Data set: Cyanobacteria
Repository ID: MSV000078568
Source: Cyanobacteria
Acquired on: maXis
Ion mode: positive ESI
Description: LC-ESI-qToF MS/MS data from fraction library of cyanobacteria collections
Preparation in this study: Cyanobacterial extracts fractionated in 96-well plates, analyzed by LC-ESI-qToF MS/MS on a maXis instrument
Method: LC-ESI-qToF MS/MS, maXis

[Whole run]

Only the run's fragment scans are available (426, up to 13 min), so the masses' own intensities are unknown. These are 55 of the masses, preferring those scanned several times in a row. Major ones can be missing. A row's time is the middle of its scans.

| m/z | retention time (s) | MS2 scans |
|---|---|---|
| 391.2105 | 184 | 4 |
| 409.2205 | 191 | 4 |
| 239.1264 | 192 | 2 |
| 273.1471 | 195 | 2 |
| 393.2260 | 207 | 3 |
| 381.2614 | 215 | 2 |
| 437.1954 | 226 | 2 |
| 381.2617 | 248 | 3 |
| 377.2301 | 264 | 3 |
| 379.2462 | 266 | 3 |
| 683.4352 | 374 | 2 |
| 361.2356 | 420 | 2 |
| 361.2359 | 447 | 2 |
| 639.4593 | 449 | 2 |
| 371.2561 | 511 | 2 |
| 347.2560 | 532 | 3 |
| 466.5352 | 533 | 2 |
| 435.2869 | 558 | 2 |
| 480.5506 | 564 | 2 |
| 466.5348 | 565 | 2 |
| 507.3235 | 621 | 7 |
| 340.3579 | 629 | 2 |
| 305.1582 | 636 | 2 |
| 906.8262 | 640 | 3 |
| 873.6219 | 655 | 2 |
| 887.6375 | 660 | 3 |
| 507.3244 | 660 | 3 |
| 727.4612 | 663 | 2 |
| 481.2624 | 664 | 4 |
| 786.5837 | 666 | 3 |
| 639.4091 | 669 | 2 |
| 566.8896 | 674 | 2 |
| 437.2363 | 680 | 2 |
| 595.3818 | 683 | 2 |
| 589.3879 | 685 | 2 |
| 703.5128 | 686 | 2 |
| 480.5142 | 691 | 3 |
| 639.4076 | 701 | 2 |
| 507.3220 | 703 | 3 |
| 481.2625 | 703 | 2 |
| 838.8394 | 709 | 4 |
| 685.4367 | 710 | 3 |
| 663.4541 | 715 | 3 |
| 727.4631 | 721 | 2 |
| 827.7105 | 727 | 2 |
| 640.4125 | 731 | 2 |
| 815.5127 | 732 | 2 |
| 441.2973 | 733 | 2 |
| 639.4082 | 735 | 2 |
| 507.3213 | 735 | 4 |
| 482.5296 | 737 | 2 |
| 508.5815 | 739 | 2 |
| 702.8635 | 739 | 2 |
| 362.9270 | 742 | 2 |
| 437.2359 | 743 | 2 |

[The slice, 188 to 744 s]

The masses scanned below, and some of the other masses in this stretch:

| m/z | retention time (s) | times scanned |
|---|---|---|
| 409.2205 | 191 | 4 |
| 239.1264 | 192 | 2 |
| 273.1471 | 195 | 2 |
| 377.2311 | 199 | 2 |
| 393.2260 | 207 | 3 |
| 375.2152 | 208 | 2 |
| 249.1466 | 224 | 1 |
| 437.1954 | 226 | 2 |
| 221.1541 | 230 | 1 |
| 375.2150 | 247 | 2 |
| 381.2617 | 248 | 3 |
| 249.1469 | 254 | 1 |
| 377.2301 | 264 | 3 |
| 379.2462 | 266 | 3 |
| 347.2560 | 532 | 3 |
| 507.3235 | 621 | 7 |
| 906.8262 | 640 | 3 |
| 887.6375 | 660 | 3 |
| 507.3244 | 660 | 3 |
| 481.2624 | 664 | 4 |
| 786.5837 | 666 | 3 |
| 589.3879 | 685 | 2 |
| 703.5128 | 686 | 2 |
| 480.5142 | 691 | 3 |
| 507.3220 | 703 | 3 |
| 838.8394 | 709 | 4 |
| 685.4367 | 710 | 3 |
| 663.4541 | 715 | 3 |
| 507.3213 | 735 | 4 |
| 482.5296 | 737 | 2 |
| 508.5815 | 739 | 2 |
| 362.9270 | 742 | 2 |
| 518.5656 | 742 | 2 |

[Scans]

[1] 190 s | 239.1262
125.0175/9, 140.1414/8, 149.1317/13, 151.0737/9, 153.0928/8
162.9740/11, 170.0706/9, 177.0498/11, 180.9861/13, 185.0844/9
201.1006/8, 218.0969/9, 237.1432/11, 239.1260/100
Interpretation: Best ion formula, uncertain: C13H19O4+. This scan alone may not settle the call.

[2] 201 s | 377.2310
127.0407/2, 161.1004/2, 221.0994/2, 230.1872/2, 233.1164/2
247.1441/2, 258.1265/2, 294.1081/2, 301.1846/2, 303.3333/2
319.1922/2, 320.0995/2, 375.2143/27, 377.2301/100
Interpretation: Best ion formula, uncertain: C20H34NaO5+. This ion alone may not settle the call.

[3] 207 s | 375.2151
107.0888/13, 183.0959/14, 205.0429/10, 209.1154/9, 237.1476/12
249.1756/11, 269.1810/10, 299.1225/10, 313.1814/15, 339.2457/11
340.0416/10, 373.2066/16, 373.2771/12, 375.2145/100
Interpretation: Best ion formula, uncertain: C22H31O5+. This scan alone may not settle the call.

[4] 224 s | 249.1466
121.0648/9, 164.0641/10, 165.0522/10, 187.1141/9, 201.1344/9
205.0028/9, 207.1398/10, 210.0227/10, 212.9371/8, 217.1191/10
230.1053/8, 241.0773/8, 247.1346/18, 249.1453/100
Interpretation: Best ion formula, uncertain: C15H21O3+. This scan alone may not settle the call.

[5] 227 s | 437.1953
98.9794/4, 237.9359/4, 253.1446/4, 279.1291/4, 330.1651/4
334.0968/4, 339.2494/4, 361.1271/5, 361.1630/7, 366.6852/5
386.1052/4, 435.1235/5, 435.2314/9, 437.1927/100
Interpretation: Best ion formula, uncertain: C24H30NaO6+. This ion alone may not settle the call.

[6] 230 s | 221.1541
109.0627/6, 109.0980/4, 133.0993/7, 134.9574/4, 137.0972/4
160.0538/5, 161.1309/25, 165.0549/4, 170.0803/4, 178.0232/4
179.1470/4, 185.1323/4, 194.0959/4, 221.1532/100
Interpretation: Best ion formula, uncertain: C14H21O2+.

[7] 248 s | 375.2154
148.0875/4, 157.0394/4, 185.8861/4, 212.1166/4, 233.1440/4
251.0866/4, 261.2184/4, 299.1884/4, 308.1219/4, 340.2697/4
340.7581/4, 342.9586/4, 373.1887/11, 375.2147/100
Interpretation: Best ion formula, uncertain: C20H32NaO5+. This ion alone may not settle the call.

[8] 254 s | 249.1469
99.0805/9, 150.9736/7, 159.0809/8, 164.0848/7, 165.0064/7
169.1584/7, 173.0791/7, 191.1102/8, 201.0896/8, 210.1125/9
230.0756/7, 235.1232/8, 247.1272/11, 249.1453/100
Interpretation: Best ion formula, uncertain: C15H21O3+. This scan alone may not settle the call.

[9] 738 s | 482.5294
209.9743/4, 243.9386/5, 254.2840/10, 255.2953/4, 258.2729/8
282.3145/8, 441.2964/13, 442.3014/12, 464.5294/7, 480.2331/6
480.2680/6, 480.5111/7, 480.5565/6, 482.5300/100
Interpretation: Ion formula C32H68NO+; adduct and structure open. This scan alone may not settle the call.

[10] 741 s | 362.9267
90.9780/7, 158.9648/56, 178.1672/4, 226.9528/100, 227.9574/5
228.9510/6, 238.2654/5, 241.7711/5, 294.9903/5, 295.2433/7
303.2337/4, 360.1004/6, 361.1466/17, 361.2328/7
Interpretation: Reads as salt cluster ion.

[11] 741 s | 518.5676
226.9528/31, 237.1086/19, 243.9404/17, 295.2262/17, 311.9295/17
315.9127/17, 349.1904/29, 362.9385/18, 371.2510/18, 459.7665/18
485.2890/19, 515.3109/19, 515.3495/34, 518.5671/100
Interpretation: Best ion formula, uncertain: C36H72N+. This ion alone may not settle the call. Some main peaks are unassigned, so the spectrum may be mixed.

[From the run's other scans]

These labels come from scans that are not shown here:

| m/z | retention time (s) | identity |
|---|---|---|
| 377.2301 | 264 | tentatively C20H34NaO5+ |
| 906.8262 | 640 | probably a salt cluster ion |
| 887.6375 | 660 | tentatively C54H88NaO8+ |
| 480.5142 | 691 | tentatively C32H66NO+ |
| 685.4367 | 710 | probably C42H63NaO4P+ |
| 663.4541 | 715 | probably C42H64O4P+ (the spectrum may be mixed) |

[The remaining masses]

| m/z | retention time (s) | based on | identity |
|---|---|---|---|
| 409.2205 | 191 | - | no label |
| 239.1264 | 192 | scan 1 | tentatively C13H19O4+ |
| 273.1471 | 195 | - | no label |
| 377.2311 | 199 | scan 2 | tentatively C20H34NaO5+ |
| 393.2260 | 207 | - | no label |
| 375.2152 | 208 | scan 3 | tentatively C22H31O5+ |
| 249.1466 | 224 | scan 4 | tentatively C15H21O3+ |
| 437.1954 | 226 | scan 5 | tentatively C24H30NaO6+ |
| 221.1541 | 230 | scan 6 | tentatively C14H21O2+ |
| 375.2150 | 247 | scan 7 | tentatively C20H32NaO5+ |
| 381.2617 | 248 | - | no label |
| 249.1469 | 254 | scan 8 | tentatively C15H21O3+ |
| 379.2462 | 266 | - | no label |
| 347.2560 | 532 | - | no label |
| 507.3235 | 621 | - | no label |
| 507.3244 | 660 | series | probably an ethoxylated polymer, one of a series with steps of C2H4O |
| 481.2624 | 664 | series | probably an ethoxylated polymer, one of a series with steps of C2H4O |
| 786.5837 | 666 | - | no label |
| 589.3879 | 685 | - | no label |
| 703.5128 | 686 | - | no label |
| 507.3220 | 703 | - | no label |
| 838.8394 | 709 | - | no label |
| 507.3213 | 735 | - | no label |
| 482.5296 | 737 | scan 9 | probably C32H68NO+ |
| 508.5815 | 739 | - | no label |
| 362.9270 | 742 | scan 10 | probably a salt cluster ion |
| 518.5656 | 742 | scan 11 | tentatively C36H72N+ (the spectrum may be mixed) |